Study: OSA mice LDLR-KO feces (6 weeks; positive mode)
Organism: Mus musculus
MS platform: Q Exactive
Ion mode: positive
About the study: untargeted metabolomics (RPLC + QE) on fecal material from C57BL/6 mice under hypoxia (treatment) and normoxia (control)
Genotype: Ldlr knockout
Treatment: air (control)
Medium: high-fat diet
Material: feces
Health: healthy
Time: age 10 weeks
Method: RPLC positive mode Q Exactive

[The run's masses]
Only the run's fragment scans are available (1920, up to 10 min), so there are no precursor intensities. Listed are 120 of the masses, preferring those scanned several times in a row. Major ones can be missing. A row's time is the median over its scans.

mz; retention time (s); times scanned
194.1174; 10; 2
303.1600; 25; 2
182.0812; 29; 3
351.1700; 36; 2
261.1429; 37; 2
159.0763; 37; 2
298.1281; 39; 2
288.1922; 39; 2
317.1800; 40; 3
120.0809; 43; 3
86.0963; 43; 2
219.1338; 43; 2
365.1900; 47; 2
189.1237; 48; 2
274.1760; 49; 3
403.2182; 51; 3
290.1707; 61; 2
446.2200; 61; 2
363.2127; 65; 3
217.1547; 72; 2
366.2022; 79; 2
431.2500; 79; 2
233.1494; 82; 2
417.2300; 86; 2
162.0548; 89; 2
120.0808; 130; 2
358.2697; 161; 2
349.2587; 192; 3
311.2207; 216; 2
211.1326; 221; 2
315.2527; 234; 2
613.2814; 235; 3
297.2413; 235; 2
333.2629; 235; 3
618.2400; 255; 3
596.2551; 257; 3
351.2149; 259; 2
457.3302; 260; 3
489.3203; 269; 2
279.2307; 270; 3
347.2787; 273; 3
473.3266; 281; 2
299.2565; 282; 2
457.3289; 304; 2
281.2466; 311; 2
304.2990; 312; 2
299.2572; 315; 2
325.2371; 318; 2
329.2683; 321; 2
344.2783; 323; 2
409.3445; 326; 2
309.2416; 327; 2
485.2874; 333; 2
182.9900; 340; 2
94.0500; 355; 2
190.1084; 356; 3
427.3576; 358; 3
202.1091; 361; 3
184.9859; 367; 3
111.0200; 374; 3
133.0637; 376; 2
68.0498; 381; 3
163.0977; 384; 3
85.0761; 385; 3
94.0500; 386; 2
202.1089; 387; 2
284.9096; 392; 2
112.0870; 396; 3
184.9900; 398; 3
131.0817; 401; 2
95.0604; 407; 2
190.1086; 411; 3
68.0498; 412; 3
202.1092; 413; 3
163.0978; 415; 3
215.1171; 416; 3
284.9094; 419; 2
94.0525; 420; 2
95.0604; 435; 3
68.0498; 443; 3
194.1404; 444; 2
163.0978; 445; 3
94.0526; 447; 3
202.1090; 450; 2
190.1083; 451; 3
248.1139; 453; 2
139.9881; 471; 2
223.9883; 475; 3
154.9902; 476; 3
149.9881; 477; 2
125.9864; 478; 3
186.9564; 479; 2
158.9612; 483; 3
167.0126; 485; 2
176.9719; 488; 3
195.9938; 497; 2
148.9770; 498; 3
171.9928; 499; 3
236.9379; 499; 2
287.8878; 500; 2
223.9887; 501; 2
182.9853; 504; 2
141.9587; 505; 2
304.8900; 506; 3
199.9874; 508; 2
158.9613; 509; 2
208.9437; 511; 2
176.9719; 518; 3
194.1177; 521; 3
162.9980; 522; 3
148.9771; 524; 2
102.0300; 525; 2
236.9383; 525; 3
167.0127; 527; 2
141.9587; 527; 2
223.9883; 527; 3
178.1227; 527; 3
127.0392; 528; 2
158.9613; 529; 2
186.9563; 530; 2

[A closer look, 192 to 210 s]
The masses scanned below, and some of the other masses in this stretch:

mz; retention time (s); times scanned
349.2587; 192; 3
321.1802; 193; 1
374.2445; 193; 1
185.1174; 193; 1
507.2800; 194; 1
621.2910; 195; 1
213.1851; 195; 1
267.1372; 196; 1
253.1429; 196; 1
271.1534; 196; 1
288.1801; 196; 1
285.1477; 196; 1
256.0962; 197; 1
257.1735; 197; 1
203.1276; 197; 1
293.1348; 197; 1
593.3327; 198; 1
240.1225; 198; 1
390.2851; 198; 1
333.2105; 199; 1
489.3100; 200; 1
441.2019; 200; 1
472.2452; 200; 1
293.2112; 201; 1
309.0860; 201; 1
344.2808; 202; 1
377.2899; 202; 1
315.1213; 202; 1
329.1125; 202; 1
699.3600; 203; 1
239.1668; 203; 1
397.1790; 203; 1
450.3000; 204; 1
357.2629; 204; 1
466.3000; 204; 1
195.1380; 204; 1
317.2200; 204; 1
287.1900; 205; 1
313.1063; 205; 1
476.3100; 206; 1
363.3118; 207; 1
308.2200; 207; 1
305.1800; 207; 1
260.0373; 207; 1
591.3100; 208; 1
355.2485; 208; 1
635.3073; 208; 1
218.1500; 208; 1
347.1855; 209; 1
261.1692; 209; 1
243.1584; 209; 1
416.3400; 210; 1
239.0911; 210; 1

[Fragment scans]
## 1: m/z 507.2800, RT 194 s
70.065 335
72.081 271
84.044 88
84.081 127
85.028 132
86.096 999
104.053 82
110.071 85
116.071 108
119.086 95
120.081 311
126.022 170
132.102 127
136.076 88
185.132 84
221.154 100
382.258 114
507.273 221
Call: Tentative composition C25H39N4O7+. A better scan would help confirm this.
Fragment ions: 221.154 = C14H21O2+; 185.132 = C14H17+; 136.076 = C8H10NO+; 132.102 = C6H14NO2+; 120.081 = C8H10N+; 119.086 = C9H11+; 116.071 = C5H10NO2+; 110.071 = C5H8N3+; 86.096 = C5H12N+; 85.028 = C4H5O2+; 84.081 = C5H10N+; 84.044 = C4H6NO+; 72.081 = C4H10N+; 70.065 = C4H8N+

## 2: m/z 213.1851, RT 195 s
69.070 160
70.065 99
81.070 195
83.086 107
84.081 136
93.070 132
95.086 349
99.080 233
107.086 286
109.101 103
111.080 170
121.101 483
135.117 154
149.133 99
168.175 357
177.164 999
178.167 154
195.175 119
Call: Mass differences fit H2O to 195.175, 2 H2O to 177.164. By mass alone: 168.175 C11H22N+, 109.101 C8H13+, 95.086 C7H11+, 83.086 C6H11+, 81.070 C6H9+, 69.070 C5H9+.

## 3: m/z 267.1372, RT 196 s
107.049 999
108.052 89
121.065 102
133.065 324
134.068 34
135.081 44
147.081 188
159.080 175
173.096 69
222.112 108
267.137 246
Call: Ion C18H19O2+, likely [M+H]+ of C18H18O2; structure open.
Fragment ions: 267.137 = precursor; 173.096 = C12H13O+; 159.080 = C11H11O+; 147.081 = C10H11O+; 135.081 = C9H11O+; 133.065 = C9H9O+; 121.065 = C8H9O+; 107.049 = C7H7O+
Ranked candidates for C18H18O2 [M+H]+: 4b,5,6,10b,11,12-hexahydrochrysene-2,8-diol, Oc1ccc2c(c1)CCC1c3ccc(O)cc3CCC21 (0.08); Oc1ccc2c(c1)CCC1(C2)Cc2ccc(O)cc2C1 (0.05); Oc1ccc2c(c1)CC1(CC2)Cc2ccc(O)cc2C1 (0.04); something else (0.83)

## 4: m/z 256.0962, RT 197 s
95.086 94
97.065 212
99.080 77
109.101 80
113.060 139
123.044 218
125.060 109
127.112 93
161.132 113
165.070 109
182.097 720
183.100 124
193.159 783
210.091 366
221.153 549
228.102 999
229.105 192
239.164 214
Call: Ion C15H14NO3+, likely [M+H]+ of C15H13NO3; structure open.
Fragment ions: 228.102 = C14H14NO2+; 210.091 = C14H12NO+; 182.097 = C13H12N+; 165.070 = C13H9+; 125.060 = C7H9O2+; 123.044 = C7H7O2+; 113.060 = C6H9O2+; 97.065 = C6H9O+

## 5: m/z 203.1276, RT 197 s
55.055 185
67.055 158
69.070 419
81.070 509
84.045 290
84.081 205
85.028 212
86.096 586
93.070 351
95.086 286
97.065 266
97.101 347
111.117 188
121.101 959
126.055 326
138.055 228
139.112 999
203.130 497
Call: Mass differences fit CH2O2 + H2O to 139.112. By mass alone: 111.117 C8H15+, 97.101 C7H13+, 95.086 C7H11+, 86.096 C5H12N+, 85.028 C4H5O2+, 84.081 C5H10N+, 81.070 C6H9+, 69.070 C5H9+, 67.055 C5H7+, 55.055 C4H7+.

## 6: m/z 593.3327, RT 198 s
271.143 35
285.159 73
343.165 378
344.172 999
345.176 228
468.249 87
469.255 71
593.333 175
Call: Ion C33H45N4O6+, likely [M+H]+ of C33H44N4O6; structure open.
Fragment ions: 593.333 = precursor; 469.255 = C28H37O6+; 468.249 = C26H34N3O5+; 343.165 = C19H23N2O4+; 285.159 = C17H21N2O2+
Ranked candidates for C33H44N4O6 [M+H]+: CCC1=C(C)C(Cc2[nH]c(C=C3N=C(CC4NC(=O)C(C)C4CC)C(C)=C3CCC(=O)O)c(CCC(=O)O)c2C)NC1=O (in silico) (0.16); something else (0.84)

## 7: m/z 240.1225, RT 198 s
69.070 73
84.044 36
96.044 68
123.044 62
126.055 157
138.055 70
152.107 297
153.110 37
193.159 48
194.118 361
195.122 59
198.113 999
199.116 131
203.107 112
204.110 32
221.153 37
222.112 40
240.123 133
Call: Ion C12H18NO4+, likely [M+H]+ of C12H17NO4; structure open.
Fragment ions: 240.123 = precursor; 198.113 = C10H16NO3+; 194.118 = C11H16NO2+; 152.107 = C9H14NO+; 138.055 = C7H8NO2+; 126.055 = C6H8NO2+; 123.044 = C7H7O2+; 96.044 = C5H6NO+; 69.070 = C5H9+

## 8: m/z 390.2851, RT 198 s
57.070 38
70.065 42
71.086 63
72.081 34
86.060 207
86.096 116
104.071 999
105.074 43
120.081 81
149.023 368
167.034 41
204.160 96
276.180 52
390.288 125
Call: Tentative composition C20H40NO6+. The call may need more than this one scan.
Fragment ions: 390.288 = precursor; 276.180 = C13H26NO5+; 204.160 = C10H22NO3+; 167.034 = C8H7O4+; 149.023 = C8H5O3+; 71.086 = C5H11+

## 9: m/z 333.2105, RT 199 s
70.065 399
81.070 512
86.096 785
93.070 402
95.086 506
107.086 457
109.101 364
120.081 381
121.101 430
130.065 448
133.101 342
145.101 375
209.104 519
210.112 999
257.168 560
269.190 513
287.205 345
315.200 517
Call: Mass differences fit H2O to 315.200, CH2O2 to 287.205. By mass alone: 145.101 C11H13+, 133.101 C10H13+, 130.065 C9H8N+, 120.081 C8H10N+, 109.101 C8H13+, 107.086 C8H11+, 95.086 C7H11+, 93.070 C7H9+, 86.096 C5H12N+, 81.070 C6H9+, 70.065 C4H8N+.

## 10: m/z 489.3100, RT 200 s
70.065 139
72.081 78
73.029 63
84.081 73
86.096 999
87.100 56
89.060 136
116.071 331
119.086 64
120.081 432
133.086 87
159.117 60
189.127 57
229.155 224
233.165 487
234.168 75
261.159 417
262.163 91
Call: Ion C26H41N4O5+, likely [M+H]+ of C26H40N4O5; structure open. A better scan would help confirm this.
Fragment ions: 261.159 = C15H21N2O2+; 233.165 = C14H21N2O+; 229.155 = C11H21N2O3+; 189.127 = C13H17O+; 159.117 = C12H15+; 120.081 = C8H10N+; 119.086 = C9H11+; 116.071 = C5H10NO2+; 86.096 = C5H12N+; 84.081 = C5H10N+; 73.029 = C3H5O2+; 72.081 = C4H10N+; 70.065 = C4H8N+
Ranked candidates for C26H40N4O5 [M+H]+: CCC(C)C(N)C(=O)NC(Cc1ccccc1)C(=O)NC(C(=O)N1CCCC1C(=O)O)C(C)CC (in silico) (0.07); CCC(C)C(N)C(=O)NC(Cc1ccccc1)C(=O)NC(CC(C)C)C(=O)N1CCCC1C(=O)O (in silico) (0.03); something else (0.90)

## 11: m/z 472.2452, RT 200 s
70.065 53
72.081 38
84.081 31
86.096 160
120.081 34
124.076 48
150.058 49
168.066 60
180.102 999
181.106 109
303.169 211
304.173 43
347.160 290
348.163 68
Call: Tentative composition C25H34N3O6+. The call may need more than this one scan.
Fragment ions: 347.160 = C18H23N2O5+; 303.169 = C17H23N2O3+; 180.102 = C10H14NO2+; 168.066 = C8H10NO3+; 124.076 = C7H10NO+; 86.096 = C5H12N+; 70.065 = C4H8N+
Ranked candidates for C25H33N3O6 [M+H]+: O=C(C=Cc1ccc(O)c(O)c1)NCCCCNCCCNC(=O)CCc1ccc(O)c(O)c1 (0.12); NCCCCN(CCCNC(=O)CCc1ccc(O)c(O)c1)C(=O)C=Cc1ccc(O)c(O)c1 (in silico) (0.03); something else (0.85)

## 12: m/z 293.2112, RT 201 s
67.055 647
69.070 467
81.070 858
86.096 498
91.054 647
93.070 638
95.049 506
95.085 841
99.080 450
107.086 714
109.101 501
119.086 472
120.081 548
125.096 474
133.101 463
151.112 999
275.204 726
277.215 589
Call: By mass alone: 133.101 C10H13+, 119.086 C9H11+, 109.101 C8H13+, 107.086 C8H11+, 95.085 C7H11+, 93.070 C7H9+, 91.054 C7H7+, 86.096 C5H12N+, 81.070 C6H9+, 69.070 C5H9+, 67.055 C5H7+.

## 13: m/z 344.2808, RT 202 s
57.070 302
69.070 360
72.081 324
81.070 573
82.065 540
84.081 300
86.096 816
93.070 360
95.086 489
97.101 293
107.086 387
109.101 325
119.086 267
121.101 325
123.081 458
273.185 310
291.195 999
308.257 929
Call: Ion formula C19H38NO4+; adduct and structure open.
Fragment ions: 308.257 = C19H34NO2+; 123.081 = C8H11O+; 119.086 = C9H11+; 109.101 = C8H13+; 107.086 = C8H11+; 97.101 = C7H13+; 95.086 = C7H11+; 93.070 = C7H9+; 86.096 = C5H12N+; 84.081 = C5H10N+; 82.065 = C5H8N+; 81.070 = C6H9+; 72.081 = C4H10N+; 69.070 = C5H9+; 57.070 = C4H9+

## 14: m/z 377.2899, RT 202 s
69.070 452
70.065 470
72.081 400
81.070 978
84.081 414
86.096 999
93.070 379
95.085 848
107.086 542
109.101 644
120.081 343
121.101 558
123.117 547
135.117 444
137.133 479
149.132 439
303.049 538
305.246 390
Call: By mass alone: 149.132 C11H17+, 137.133 C10H17+, 135.117 C10H15+, 123.117 C9H15+, 120.081 C8H10N+, 109.101 C8H13+, 107.086 C8H11+, 95.085 C7H11+, 93.070 C7H9+, 86.096 C5H12N+, 84.081 C5H10N+, 81.070 C6H9+, 72.081 C4H10N+, 70.065 C4H8N+, 69.070 C5H9+. Ranked ion formulas (unconfirmed): C21H37N4O2+ 0.10.

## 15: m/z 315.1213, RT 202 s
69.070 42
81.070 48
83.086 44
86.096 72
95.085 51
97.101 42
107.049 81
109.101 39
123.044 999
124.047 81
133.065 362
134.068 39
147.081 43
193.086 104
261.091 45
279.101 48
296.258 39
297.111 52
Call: Ion C18H19O5+, likely [M+H]+ of C18H18O5; structure open.
Fragment ions: 297.111 = C18H17O4+; 279.101 = C18H15O3+; 261.091 = C18H13O2+; 193.086 = C11H13O3+; 147.081 = C10H11O+; 133.065 = C9H9O+; 123.044 = C7H7O2+; 107.049 = C7H7O+; 97.101 = C7H13+; 95.085 = C7H11+; 83.086 = C6H11+; 81.070 = C6H9+; 69.070 = C5H9+
Ranked candidates for C18H18O5 [M+H]+: 4-Hydroxyenterolactone, O=C1OCC(Cc2cccc(O)c2)C1Cc1ccc(O)c(O)c1 (0.22); something else (0.78)

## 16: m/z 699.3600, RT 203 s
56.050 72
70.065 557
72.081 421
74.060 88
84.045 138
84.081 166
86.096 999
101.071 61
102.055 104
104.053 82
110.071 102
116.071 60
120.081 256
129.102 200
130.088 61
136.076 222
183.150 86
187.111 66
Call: Tentative composition C31H51N6O12+. The call may need more than this one scan.
Fragment ions: 183.150 = C10H19N2O+; 136.076 = C8H10NO+; 129.102 = C6H13N2O+; 120.081 = C8H10N+; 116.071 = C5H10NO2+; 110.071 = C5H8N3+; 102.055 = C4H8NO2+; 101.071 = C4H9N2O+; 86.096 = C5H12N+; 84.081 = C5H10N+; 84.045 = C4H6NO+; 74.060 = C3H8NO+; 72.081 = C4H10N+; 70.065 = C4H8N+; 56.050 = C3H6N+

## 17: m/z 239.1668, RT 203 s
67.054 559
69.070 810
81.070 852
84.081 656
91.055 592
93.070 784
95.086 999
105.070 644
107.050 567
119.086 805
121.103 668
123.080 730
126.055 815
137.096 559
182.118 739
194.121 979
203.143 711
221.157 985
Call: Mass differences fit H2O to 221.157. By mass alone: 107.050 C7H7O+, 91.055 C7H7+.

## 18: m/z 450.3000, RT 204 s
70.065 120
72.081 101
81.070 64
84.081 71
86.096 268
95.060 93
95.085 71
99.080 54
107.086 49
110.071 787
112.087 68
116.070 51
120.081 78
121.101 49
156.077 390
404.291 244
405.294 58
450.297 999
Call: Tentative composition C24H40N3O5+.
Fragment ions: 450.297 = precursor; 404.291 = C23H38N3O3+; 156.077 = C6H10N3O2+; 120.081 = C8H10N+; 116.070 = C5H10NO2+; 112.087 = C5H10N3+; 110.071 = C5H8N3+; 107.086 = C8H11+; 99.080 = C6H11O+; 95.085 = C7H11+; 95.060 = C5H7N2+; 86.096 = C5H12N+; 84.081 = C5H10N+; 81.070 = C6H9+; 72.081 = C4H10N+; 70.065 = C4H8N+

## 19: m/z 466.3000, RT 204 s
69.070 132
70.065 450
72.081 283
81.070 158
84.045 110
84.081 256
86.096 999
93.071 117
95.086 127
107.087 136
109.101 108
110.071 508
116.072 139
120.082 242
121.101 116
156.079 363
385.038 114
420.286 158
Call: By mass alone: 109.101 C8H13+, 107.087 C8H11+, 95.086 C7H11+, 93.071 C7H9+, 86.096 C5H12N+, 84.081 C5H10N+, 84.045 C4H6NO+, 81.070 C6H9+, 72.081 C4H10N+, 70.065 C4H8N+, 69.070 C5H9+. Ranked ion formulas (unconfirmed): C22H44NO9+ 0.35.

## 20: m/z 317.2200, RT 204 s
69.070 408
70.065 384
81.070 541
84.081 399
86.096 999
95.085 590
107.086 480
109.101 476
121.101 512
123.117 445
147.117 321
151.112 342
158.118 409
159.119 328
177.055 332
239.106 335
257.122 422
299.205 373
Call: By mass alone: 147.117 C11H15+, 123.117 C9H15+, 109.101 C8H13+, 107.086 C8H11+, 95.085 C7H11+, 86.096 C5H12N+, 84.081 C5H10N+, 81.070 C6H9+, 70.065 C4H8N+, 69.070 C5H9+.

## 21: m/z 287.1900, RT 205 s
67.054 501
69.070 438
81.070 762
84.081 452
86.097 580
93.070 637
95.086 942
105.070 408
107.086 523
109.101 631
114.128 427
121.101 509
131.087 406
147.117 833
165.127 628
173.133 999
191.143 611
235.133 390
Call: By mass alone: 114.128 C7H16N+, 109.101 C8H13+, 107.086 C8H11+, 95.086 C7H11+, 93.070 C7H9+, 86.097 C5H12N+, 84.081 C5H10N+, 81.070 C6H9+, 69.070 C5H9+, 67.054 C5H7+.

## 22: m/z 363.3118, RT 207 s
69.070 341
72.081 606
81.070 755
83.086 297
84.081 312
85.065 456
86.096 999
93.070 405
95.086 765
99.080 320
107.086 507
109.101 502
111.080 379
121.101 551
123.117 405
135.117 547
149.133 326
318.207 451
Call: By mass alone: 149.133 C11H17+, 135.117 C10H15+, 123.117 C9H15+, 109.101 C8H13+, 107.086 C8H11+, 95.086 C7H11+, 93.070 C7H9+, 86.096 C5H12N+, 84.081 C5H10N+, 83.086 C6H11+, 81.070 C6H9+, 72.081 C4H10N+, 69.070 C5H9+. Ranked ion formulas (unconfirmed): C21H39N4O+ 0.12.

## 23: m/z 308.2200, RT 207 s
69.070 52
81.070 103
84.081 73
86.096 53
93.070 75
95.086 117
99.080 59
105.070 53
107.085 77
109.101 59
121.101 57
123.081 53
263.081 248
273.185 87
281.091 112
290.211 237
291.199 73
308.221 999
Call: Tentative composition C18H30NO3+.
Fragment ions: 308.221 = precursor; 290.211 = C18H28NO2+; 273.185 = C18H25O2+; 123.081 = C8H11O+; 109.101 = C8H13+; 107.085 = C8H11+; 105.070 = C8H9+; 99.080 = C6H11O+; 95.086 = C7H11+; 93.070 = C7H9+; 86.096 = C5H12N+; 84.081 = C5H10N+; 81.070 = C6H9+; 69.070 = C5H9+

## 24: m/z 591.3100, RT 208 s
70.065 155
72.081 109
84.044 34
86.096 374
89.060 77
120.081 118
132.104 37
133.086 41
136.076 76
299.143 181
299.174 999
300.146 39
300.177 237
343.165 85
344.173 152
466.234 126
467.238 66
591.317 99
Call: By mass alone: 120.081 C8H10N+, 89.060 C4H9O2+, 86.096 C5H12N+, 72.081 C4H10N+, 70.065 C4H8N+.

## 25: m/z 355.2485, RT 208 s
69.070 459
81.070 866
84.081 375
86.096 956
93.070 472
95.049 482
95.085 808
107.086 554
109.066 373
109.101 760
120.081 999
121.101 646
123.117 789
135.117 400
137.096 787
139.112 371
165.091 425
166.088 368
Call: Ranked ion formulas (unconfirmed): C21H31N4O+ 0.70; C19H36N2O2P+ 0.18. Top candidate: [M+H]+ of C21H30N4O. Assuming C21H31N4O+: assigned ions: 139.112 C9H15O+, 137.096 C9H13O+, 135.117 C10H15+, 123.117 C9H15+, 120.081 C8H10N+, 109.101 C8H13+, 109.066 C7H9O+, 107.086 C8H11+, 95.085 C7H11+, 95.049 C6H7O+, 93.070 C7H9+, 86.096 C5H12N+, 84.081 C5H10N+, 81.070 C6H9+, 69.070 C5H9+.

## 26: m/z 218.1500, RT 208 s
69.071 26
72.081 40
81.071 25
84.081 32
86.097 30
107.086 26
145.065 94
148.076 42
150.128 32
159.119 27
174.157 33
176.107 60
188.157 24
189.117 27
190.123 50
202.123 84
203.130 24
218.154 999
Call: By mass alone: 150.128 C10H16N+, 86.097 C5H12N+, 84.081 C5H10N+, 81.071 C6H9+, 72.081 C4H10N+, 69.071 C5H9+.

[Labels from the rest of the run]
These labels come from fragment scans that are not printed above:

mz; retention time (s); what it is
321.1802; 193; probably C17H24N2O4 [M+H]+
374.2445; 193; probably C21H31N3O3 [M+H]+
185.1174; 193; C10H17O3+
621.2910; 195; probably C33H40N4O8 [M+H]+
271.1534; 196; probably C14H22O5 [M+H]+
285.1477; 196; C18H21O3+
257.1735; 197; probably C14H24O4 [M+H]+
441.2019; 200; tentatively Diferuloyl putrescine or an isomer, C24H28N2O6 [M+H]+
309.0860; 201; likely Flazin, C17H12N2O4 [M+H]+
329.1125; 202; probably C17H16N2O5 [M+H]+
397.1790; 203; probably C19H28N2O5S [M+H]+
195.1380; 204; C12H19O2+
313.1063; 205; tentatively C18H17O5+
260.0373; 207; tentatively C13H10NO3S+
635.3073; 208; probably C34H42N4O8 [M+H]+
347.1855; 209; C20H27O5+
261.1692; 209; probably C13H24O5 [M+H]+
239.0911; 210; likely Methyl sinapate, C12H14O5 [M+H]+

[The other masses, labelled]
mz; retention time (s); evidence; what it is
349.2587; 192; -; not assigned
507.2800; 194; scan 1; tentatively C25H39N4O7+
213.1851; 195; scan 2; not assigned
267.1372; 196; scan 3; probably C18H18O2 [M+H]+
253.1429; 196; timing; probably [M+H-H2O]+ of the molecule that gives 271.1534 (C14H22O5)
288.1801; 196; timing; probably [M+NH4]+ of the molecule that gives 271.1534 (C14H22O5)
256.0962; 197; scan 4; probably C15H13NO3 [M+H]+
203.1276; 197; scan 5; not assigned
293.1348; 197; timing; probably [M+Na]+ of the molecule that gives 271.1534 (C14H22O5)
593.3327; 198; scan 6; probably C33H44N4O6 [M+H]+
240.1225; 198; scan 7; probably C12H17NO4 [M+H]+
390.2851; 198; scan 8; tentatively C20H40NO6+
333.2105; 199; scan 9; not assigned
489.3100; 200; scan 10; probably C26H40N4O5 [M+H]+
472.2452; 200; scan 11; tentatively C25H34N3O6+
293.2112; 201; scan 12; not assigned
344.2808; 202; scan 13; C19H38NO4+
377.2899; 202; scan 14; not assigned
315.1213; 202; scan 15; probably C18H18O5 [M+H]+
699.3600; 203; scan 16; tentatively C31H51N6O12+
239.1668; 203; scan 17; not assigned
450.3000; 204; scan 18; tentatively C24H40N3O5+
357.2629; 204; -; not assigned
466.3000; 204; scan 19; not assigned
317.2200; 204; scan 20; not assigned
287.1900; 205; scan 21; not assigned
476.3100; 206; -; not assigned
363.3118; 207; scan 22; not assigned
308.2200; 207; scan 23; tentatively C18H30NO3+
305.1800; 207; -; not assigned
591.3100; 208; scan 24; not assigned
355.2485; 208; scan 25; not assigned
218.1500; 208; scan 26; not assigned
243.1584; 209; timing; probably [M+H-H2O]+ of the molecule that gives 261.1692 (C13H24O5)
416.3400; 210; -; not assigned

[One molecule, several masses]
- At 196 s, 4 masses probably come from one molecule, C14H22O5: 271.1534 [M+H]+, 293.1348 [M+Na]+, 288.1801 [M+NH4]+ and 253.1429 [M+H-H2O]+.
- At 209 s, 2 masses probably come from one molecule, C13H24O5: 261.1692 [M+H]+ and 243.1584 [M+H-H2O]+.